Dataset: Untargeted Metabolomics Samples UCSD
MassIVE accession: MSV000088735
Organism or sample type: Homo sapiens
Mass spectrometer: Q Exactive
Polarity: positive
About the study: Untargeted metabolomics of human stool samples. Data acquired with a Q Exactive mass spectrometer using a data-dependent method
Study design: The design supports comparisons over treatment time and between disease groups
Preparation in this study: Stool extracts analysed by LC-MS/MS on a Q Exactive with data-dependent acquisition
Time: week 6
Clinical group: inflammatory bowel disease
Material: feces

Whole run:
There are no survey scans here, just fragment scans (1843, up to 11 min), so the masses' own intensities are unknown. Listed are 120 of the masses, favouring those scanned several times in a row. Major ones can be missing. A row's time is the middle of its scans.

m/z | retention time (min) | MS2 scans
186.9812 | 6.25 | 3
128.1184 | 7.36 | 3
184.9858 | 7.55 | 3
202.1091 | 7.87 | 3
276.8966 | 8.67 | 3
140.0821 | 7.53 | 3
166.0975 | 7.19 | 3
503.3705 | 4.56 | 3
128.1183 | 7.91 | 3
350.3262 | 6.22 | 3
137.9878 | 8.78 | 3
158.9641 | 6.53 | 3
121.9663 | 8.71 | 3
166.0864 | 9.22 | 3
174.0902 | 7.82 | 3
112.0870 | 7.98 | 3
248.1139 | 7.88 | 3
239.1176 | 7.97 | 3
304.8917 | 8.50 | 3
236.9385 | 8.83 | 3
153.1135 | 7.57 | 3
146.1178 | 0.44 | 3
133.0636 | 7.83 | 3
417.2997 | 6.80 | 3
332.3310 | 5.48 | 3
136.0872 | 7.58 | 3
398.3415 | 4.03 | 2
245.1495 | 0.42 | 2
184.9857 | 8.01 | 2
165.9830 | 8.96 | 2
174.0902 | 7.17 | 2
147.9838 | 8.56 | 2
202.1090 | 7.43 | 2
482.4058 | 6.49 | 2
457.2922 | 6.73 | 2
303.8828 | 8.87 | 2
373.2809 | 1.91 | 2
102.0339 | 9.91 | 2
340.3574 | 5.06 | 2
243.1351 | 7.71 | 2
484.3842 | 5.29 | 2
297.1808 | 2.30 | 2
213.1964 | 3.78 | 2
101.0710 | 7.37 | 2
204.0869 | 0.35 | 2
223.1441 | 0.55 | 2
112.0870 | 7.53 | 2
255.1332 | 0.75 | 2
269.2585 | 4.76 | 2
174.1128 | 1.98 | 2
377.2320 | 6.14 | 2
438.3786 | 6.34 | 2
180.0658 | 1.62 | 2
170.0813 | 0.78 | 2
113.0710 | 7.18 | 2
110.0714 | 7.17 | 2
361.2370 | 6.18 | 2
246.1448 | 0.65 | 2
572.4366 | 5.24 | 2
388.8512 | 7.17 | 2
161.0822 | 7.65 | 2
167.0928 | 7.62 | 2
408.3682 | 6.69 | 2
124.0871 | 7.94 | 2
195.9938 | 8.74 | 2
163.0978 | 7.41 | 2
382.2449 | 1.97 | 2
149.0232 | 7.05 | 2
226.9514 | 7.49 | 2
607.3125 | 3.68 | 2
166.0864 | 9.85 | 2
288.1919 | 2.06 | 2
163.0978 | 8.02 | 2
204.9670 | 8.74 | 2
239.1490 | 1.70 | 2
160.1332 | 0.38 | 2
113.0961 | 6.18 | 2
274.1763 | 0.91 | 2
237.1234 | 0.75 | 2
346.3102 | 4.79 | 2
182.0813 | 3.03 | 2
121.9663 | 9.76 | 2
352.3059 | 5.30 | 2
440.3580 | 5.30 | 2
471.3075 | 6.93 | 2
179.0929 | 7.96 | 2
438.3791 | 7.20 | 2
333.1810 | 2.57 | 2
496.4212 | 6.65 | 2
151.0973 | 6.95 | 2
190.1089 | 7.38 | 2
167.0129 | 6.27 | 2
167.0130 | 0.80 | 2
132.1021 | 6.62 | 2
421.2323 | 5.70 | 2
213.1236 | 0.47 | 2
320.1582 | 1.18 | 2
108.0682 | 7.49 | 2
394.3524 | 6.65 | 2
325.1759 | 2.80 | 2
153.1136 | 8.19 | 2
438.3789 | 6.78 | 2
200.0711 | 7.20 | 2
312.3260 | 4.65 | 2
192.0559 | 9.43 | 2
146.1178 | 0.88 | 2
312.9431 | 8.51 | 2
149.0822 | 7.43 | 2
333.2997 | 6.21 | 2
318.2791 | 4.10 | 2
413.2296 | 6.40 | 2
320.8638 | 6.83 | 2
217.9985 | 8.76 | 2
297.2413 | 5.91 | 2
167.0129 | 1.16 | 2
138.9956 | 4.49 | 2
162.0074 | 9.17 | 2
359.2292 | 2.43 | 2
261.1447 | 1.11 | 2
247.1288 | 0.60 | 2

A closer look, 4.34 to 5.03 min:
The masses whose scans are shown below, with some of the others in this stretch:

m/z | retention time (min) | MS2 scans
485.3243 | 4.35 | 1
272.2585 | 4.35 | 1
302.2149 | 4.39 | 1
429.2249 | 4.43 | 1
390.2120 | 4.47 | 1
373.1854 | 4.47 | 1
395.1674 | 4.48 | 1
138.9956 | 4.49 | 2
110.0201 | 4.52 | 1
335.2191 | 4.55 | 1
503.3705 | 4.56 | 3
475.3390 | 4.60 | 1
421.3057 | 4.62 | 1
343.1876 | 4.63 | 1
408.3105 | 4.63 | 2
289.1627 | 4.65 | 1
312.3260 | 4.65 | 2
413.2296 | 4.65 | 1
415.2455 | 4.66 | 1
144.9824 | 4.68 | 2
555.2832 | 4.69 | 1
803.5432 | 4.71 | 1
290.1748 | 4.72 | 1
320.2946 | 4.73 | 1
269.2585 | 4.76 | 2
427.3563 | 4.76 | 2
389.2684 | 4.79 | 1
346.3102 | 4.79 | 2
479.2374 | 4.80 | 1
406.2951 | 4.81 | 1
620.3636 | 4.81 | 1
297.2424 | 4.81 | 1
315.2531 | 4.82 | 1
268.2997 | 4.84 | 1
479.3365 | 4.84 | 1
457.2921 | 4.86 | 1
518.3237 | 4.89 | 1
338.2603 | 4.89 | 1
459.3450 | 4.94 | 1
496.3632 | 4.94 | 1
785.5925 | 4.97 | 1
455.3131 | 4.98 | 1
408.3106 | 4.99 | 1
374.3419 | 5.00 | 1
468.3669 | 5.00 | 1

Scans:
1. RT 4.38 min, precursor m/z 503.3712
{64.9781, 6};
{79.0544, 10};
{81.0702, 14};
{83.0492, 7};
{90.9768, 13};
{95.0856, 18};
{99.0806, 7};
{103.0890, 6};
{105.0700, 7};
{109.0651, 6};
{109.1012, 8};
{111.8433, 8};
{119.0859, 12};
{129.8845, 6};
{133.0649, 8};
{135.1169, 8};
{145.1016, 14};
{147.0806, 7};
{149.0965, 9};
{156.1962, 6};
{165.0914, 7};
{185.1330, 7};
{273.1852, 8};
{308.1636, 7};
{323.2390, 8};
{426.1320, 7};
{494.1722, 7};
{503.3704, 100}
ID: Likely formula C29H52O5 ([M+Na]+, ion C29H52NaO5+). This ion alone may not settle the call. (p = 0.71).
Assigned peaks: 79.0544 C6H7+; 81.0702 C6H9+; 83.0492 C5H7O+; 95.0856 C7H11+; 99.0806 C6H11O+; 105.0700 C8H9+; 109.0651 C7H9O+; 109.1012 C8H13+; 119.0859 C9H11+; 133.0649 C9H9O+; 135.1169 C10H15+; 145.1016 C11H13+; 147.0806 C10H11O+; 149.0965 C10H13O+; 165.0914 C10H13O2+; 185.1330 C14H17+; 273.1852 C18H25O2+; 503.3704 C29H52NaO5+ precursor

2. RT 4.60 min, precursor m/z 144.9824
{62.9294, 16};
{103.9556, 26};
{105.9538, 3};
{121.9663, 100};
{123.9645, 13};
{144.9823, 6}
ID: Likely inorganic or metal-containing ion. (p = 0.80)

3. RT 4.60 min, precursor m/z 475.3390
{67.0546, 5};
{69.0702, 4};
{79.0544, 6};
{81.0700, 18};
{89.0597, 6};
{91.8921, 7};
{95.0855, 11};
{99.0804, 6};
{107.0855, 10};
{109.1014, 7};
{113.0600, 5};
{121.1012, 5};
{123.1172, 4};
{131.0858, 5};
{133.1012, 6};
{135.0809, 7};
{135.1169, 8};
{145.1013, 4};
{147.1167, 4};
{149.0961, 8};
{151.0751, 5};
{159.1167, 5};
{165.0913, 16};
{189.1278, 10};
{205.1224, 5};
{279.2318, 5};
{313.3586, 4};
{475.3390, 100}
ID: Best ion formula, uncertain: C27H48NaO5+. (p = 0.74).
Assigned peaks: 67.0546 C5H7+; 69.0702 C5H9+; 79.0544 C6H7+; 81.0700 C6H9+; 95.0855 C7H11+; 99.0804 C6H11O+; 107.0855 C8H11+; 109.1014 C8H13+; 113.0600 C6H9O2+; 121.1012 C9H13+; 123.1172 C9H15+; 131.0858 C10H11+; 133.1012 C10H13+; 135.0809 C9H11O+; 135.1169 C10H15+; 145.1013 C11H13+; 147.1167 C11H15+; 149.0961 C10H13O+; 151.0751 C9H11O2+; 159.1167 C12H15+; 165.0913 C10H13O2+; 189.1278 C13H17O+; 205.1224 C13H17O2+; 279.2318 C18H31O2+; 475.3390 C27H48NaO5+ precursor

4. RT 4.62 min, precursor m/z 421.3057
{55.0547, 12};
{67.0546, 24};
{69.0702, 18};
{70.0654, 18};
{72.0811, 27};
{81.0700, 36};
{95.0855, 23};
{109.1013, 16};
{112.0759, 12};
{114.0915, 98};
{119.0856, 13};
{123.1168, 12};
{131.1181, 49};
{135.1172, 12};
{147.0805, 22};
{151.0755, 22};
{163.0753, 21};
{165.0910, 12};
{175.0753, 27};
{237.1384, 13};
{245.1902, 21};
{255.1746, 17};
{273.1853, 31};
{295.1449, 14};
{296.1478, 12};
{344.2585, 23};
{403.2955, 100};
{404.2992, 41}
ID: Likely formula C24H40N2O4 ([M+H]+, ion C24H41N2O4+). (p = 0.80).
Assigned peaks: 55.0547 C4H7+; 67.0546 C5H7+; 69.0702 C5H9+; 70.0654 C4H8N+; 72.0811 C4H10N+; 81.0700 C6H9+; 95.0855 C7H11+; 109.1013 C8H13+; 112.0759 C6H10NO+; 114.0915 C6H12NO+; 119.0856 C9H11+; 123.1168 C9H15+; 131.1181 C6H15N2O+; 135.1172 C10H15+; 147.0805 C10H11O+; 151.0755 C9H11O2+; 163.0753 C10H11O2+; 165.0910 C10H13O2+; 175.0753 C11H11O2+; 245.1902 C17H25O+; 273.1853 C18H25O2+; 344.2585 C22H34NO2+ loss of C2H7NO2; 403.2955 C24H39N2O3+ loss of H2O

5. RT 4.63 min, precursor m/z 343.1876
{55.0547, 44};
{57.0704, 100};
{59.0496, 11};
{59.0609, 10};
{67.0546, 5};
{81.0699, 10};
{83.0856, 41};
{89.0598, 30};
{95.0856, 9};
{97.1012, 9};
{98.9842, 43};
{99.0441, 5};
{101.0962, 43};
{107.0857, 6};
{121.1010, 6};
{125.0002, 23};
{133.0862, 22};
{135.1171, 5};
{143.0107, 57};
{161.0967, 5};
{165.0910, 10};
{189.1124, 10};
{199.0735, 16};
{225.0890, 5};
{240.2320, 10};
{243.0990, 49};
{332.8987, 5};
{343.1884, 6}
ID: Likely formula C14H31O7P ([M+H]+, ion C14H32O7P+). (p = 0.93). Likely class: Organic phosphoric acids and derivatives.
Assigned peaks: 55.0547 C4H7+; 57.0704 C4H9+; 59.0496 C3H7O+; 67.0546 C5H7+; 81.0699 C6H9+; 83.0856 C6H11+; 89.0598 C4H9O2+; 95.0856 C7H11+; 97.1012 C7H13+; 98.9842 H4O4P+; 99.0441 C5H7O2+; 101.0962 C6H13O+; 107.0857 C8H11+; 121.1010 C9H13+; 125.0002 C2H6O4P+; 133.0862 C6H13O3+; 135.1171 C10H15+; 143.0107 C2H8O5P+; 161.0967 C11H13O+; 165.0910 C10H13O2+; 189.1124 C9H17O4+; 199.0735 C6H16O5P+; 225.0890 C8H18O5P+; 243.0990 C8H20O6P+; 343.1884 C14H32O7P+ precursor

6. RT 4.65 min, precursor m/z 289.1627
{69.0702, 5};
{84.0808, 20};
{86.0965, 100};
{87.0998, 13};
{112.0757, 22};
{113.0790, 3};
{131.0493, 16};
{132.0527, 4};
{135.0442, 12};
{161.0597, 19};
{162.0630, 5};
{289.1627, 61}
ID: [M+H]+ of C17H21NO3; a weak lead is Piperanine, O=C(C=CCCc1ccc2c(c1)OCO2)N1CCCCC1 or something close to it. What was isolated is the M+1 isotope of that ion. (p = 0.51)

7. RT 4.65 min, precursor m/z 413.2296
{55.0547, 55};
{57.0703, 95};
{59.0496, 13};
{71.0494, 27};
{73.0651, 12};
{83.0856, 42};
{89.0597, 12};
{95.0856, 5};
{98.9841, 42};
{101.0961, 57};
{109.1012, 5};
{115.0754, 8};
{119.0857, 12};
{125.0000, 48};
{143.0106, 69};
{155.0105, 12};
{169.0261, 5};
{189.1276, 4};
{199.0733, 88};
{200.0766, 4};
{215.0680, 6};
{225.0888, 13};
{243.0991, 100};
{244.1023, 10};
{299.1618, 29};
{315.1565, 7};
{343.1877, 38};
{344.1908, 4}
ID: Likely formula C18H37O8P ([M+H]+, ion C18H38O8P+). (p = 0.87). Likely class: Organic phosphoric acids and derivatives.
Ranked candidates for C18H37O8P [M+H]+: bis(2-butoxyethyl) 2-(4-oxobutoxy)ethyl phosphate, CCCCOCCOP(=O)(OCCOCCCC)OCCOCCCC=O (7%); CCCCOCCOP(=O)(OCCOCCCC)OCCOCCC(C)=O (in silico) (7%); something else (86%)
Assigned peaks: 55.0547 C4H7+; 57.0703 C4H9+; 59.0496 C3H7O+; 71.0494 C4H7O+; 73.0651 C4H9O+; 83.0856 C6H11+; 89.0597 C4H9O2+; 95.0856 C7H11+; 98.9841 H4O4P+; 101.0961 C6H13O+; 109.1012 C8H13+; 115.0754 C6H11O2+; 119.0857 C9H11+; 125.0000 C2H6O4P+; 143.0106 C2H8O5P+; 155.0105 C3H8O5P+; 169.0261 C4H10O5P+; 189.1276 C13H17O+; 199.0733 C6H16O5P+; 215.0680 C6H16O6P+; 225.0888 C8H18O5P+; 243.0991 C8H20O6P+; 299.1618 C12H28O6P+; 315.1565 C12H28O7P+ loss of C6H10O; 343.1877 C14H32O7P+ loss of C4H6O

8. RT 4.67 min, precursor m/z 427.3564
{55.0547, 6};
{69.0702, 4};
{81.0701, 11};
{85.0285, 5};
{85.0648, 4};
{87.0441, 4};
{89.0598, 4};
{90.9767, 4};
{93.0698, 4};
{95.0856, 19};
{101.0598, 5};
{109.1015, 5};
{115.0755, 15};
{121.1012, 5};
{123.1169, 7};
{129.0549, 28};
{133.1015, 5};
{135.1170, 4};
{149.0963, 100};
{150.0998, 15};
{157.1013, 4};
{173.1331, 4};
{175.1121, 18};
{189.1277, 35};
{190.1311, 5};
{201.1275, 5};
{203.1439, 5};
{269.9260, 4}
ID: Likely formula C29H46O2 ([M+H]+, ion C29H47O2+). (p = 0.81). Likely class: Prenol lipids.
Ranked candidates for C29H46O2 [M+H]+: CC(C)=CCCC(C)=CCCC(C)CCCC1(C)CCc2c(C)c(O)c(C)c(C)c2O1 (14%); CC(=CCCC1(C)CCc2c(C)cc(C)c(C)c2O1)CCC=C(C)CCCC(C)CO (in silico) (9%); something else (77%)
Assigned peaks: 55.0547 C4H7+; 69.0702 C5H9+; 81.0701 C6H9+; 85.0285 C4H5O2+; 87.0441 C4H7O2+; 93.0698 C7H9+; 95.0856 C7H11+; 101.0598 C5H9O2+; 109.1015 C8H13+; 115.0755 C6H11O2+; 121.1012 C9H13+; 123.1169 C9H15+; 133.1015 C10H13+; 149.0963 C10H13O+; 173.1331 C13H17+; 175.1121 C12H15O+; 189.1277 C13H17O+; 201.1275 C14H17O+; 203.1439 C14H19O+

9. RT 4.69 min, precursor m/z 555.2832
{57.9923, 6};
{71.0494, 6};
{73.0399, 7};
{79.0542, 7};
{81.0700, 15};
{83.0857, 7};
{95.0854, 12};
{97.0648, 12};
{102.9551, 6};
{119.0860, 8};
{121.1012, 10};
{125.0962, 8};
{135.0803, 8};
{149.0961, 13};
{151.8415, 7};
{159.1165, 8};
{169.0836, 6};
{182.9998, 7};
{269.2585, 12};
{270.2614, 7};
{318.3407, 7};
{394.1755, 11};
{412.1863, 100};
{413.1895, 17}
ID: Fragments with one fitting formula: 159.1165 C12H15+, 149.0961 C10H13O+, 125.0962 C8H13O+, 121.1012 C9H13+, 119.0860 C9H11+, 97.0648 C6H9O+, 95.0854 C7H11+, 83.0857 C6H11+, 81.0700 C6H9+, 79.0542 C6H7+, 73.0399 C2H5N2O+, 71.0494 C4H7O+. Formula: undetermined. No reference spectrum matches.

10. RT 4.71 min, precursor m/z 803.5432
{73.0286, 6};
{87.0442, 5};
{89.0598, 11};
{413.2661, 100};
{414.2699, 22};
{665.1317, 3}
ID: Best ion formula, uncertain: C48H76NaO8+. (p = 0.50).
Assigned peaks: 73.0286 C3H5O2+; 87.0442 C4H7O2+; 413.2661 C24H38NaO4+

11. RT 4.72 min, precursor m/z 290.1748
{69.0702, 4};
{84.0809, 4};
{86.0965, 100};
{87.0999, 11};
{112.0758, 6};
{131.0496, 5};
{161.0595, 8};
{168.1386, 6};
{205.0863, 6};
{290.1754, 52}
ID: Level 3: C17H23NO3 | [M+H]+ | Tetrahydropiperine or isomer | O=C(CCCCc1ccc2c(c1)OCO2)N1CCCCC1. (Organoheterocyclic compounds / Benzodioxoles).
Assigned peaks: 69.0702 C5H9+; 84.0809 C5H10N+; 86.0965 C5H12N+; 112.0758 C6H10NO+; 131.0496 C9H7O+; 161.0595 C10H9O2+; 168.1386 C10H18NO+; 205.0863 C12H13O3+ loss of C5H11N; 290.1754 C17H24NO3+ precursor

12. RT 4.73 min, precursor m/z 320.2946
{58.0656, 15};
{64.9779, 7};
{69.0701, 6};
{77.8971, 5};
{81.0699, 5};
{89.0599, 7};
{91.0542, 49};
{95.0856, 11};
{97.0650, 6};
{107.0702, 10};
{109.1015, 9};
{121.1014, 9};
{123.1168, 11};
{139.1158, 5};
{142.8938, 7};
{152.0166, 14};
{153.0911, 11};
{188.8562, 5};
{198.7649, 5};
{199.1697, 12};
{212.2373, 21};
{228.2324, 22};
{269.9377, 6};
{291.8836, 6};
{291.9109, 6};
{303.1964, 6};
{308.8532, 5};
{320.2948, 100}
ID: The ion is C21H38NO+. (p = 0.98).
Assigned peaks: 58.0656 C3H8N+; 69.0701 C5H9+; 81.0699 C6H9+; 91.0542 C7H7+; 95.0856 C7H11+; 97.0650 C6H9O+; 109.1015 C8H13+; 121.1014 C9H13+; 123.1168 C9H15+; 212.2373 C14H30N+; 228.2324 C14H30NO+ loss of C7H8; 320.2948 C21H38NO+ precursor

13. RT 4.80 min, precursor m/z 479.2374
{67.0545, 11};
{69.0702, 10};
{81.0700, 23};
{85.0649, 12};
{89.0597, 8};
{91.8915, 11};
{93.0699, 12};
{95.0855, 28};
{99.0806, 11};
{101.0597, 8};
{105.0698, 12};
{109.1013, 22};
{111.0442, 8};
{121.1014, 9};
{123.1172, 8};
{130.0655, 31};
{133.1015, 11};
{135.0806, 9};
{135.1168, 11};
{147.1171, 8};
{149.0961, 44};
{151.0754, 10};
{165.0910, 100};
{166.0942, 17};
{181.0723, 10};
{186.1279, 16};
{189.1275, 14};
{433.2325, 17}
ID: Losses from the precursor: CH2O2 to 433.2325. Fragments with one fitting formula: 149.0961 C10H13O+, 147.1171 C11H15+, 135.1168 C10H15+, 135.0806 C9H11O+, 133.1015 C10H13+, 130.0655 C9H8N+, 123.1172 C9H15+, 121.1014 C9H13+, 111.0442 C6H7O2+, 109.1013 C8H13+, 105.0698 C8H9+, 101.0597 C5H9O2+, 99.0806 C6H11O+, 95.0855 C7H11+, 93.0699 C7H9+, 89.0597 C4H9O2+, 85.0649 C5H9O+, 81.0700 C6H9+, 69.0702 C5H9+, 67.0545 C5H7+. Formula candidates: C24H35N2O8+ 0.35. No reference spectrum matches.

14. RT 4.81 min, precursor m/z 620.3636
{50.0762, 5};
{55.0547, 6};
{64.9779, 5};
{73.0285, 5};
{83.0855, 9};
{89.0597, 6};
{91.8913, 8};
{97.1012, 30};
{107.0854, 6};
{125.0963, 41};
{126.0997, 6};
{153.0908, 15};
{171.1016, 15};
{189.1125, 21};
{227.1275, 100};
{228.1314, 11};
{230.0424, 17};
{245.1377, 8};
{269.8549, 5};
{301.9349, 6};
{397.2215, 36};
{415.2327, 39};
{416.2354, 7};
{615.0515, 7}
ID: Best ion formula, uncertain: C30H54NO12+.
Assigned peaks: 55.0547 C4H7+; 73.0285 C3H5O2+; 83.0855 C6H11+; 89.0597 C4H9O2+; 97.1012 C7H13+; 107.0854 C8H11+; 125.0963 C8H13O+; 153.0908 C9H13O2+; 171.1016 C9H15O3+; 189.1125 C9H17O4+; 227.1275 C12H19O4+; 230.0424 C9H10O7+•; 245.1377 C12H21O5+; 397.2215 C21H33O7+; 415.2327 C21H35O8+

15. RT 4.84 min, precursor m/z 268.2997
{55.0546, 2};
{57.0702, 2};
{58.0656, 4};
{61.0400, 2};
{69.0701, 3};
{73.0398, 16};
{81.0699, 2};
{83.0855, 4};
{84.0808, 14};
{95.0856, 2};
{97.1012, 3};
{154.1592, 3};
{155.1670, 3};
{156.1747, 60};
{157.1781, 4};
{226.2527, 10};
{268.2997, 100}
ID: The ion is C18H38N+. (p = 0.90).
Assigned peaks: 58.0656 C3H8N+; 69.0701 C5H9+; 83.0855 C6H11+; 84.0808 C5H10N+; 97.1012 C7H13+; 154.1592 C10H20N+; 156.1747 C10H22N+; 226.2527 C15H32N+ loss of C3H6; 268.2997 C18H38N+ precursor

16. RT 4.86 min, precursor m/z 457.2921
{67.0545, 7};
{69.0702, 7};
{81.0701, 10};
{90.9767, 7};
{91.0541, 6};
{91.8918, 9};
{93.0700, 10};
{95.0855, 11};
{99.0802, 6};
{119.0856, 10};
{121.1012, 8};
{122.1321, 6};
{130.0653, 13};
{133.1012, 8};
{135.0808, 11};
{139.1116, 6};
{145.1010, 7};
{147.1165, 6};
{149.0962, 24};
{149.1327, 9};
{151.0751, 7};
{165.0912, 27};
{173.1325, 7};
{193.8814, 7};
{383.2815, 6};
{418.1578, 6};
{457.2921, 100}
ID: Fragments with one fitting formula: 173.1325 C13H17+, 149.1327 C11H17+, 149.0962 C10H13O+, 147.1165 C11H15+, 145.1010 C11H13+, 135.0808 C9H11O+, 133.1012 C10H13+, 130.0653 C9H8N+, 121.1012 C9H13+, 119.0856 C9H11+, 95.0855 C7H11+, 93.0700 C7H9+, 91.0541 C7H7+, 81.0701 C6H9+, 69.0702 C5H9+, 67.0545 C5H7+. Formula: undetermined. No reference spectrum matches.

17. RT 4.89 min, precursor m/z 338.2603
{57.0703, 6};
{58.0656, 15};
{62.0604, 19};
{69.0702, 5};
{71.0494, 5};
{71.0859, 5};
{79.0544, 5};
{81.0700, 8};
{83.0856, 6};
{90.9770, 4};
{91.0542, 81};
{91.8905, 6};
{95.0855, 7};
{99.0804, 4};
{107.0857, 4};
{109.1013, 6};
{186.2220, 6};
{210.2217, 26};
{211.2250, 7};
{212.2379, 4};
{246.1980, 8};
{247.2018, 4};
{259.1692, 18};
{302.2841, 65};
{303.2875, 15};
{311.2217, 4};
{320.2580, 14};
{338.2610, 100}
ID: Losses from the precursor: HCl to 302.2841. Fragments with one fitting formula: 109.1013 C8H13+, 107.0857 C8H11+, 95.0855 C7H11+, 91.0542 C7H7+, 83.0856 C6H11+, 81.0700 C6H9+, 79.0544 C6H7+, 71.0859 C5H11+, 71.0494 C4H7O+, 69.0702 C5H9+, 62.0604 C2H8NO+, 58.0656 C3H8N+, 57.0703 C4H9+. Formula: undetermined. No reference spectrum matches.

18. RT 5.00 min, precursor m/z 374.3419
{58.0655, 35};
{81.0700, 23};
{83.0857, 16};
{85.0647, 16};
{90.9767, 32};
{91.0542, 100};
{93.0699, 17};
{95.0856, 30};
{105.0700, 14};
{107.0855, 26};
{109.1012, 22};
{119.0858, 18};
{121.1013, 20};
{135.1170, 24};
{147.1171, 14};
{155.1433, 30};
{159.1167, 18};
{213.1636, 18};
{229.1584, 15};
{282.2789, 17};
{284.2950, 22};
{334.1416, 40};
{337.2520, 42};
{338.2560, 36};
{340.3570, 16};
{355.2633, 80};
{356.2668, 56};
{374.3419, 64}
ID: Best ion formula, uncertain: C25H44NO+. (p = 0.81).
Assigned peaks: 58.0655 C3H8N+; 81.0700 C6H9+; 83.0857 C6H11+; 85.0647 C5H9O+; 91.0542 C7H7+; 93.0699 C7H9+; 95.0856 C7H11+; 105.0700 C8H9+; 107.0855 C8H11+; 109.1012 C8H13+; 119.0858 C9H11+; 121.1013 C9H13+; 135.1170 C10H15+; 147.1171 C11H15+; 155.1433 C10H19O+; 159.1167 C12H15+; 282.2789 C18H36NO+ loss of C7H8; 284.2950 C18H38NO+ loss of C7H6; 374.3419 C25H44NO+ precursor

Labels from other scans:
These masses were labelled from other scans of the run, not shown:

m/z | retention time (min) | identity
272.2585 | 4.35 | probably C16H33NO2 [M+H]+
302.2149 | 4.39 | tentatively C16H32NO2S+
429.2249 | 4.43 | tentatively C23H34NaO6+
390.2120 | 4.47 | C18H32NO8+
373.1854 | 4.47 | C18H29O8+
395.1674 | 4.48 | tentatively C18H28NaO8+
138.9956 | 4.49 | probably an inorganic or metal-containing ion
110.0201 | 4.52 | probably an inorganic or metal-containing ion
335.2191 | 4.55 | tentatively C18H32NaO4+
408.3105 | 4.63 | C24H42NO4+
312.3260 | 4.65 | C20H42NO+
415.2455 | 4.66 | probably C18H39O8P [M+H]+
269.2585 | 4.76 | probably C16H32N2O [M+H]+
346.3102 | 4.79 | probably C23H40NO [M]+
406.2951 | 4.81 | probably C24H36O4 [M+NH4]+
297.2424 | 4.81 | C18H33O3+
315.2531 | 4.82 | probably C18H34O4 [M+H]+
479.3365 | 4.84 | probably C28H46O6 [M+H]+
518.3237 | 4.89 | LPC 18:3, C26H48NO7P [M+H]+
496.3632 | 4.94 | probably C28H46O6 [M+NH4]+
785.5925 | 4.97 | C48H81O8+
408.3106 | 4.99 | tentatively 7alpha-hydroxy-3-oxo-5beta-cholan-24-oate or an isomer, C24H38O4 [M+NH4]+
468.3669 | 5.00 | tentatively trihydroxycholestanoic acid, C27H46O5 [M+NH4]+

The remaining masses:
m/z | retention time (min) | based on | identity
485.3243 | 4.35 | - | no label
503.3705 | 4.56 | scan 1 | probably C29H52O5 [M+Na]+
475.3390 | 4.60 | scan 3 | tentatively C27H48NaO5+
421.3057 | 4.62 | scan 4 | probably C24H40N2O4 [M+H]+
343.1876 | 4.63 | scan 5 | probably C14H31O7P [M+H]+
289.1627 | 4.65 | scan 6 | perhaps an isotope peak of C17H22NO3+
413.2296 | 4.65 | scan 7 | probably C18H37O8P [M+H]+
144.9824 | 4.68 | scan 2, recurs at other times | probably an inorganic or metal-containing ion (perhaps background, or a peak's tail)
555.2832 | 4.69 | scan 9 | no label
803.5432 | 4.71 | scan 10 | tentatively C48H76NaO8+
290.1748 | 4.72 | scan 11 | tentatively Tetrahydropiperine or an isomer, C17H23NO3 [M+H]+
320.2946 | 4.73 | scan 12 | C21H38NO+
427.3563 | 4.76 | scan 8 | probably C29H46O2 [M+H]+
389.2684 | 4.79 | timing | probably [M+H]+ of the molecule that gives 406.2951 (C24H36O4)
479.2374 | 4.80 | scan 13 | no label
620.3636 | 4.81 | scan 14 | tentatively C30H54NO12+
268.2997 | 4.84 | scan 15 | C18H38N+
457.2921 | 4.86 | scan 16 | no label
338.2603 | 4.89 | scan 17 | no label
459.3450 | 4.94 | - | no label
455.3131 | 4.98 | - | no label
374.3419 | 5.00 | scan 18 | tentatively C25H44NO+

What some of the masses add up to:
- At 4.81 min, 2 masses probably come from one molecule, C24H36O4: 406.2951 [M+NH4]+ and 389.2684 [M+H]+.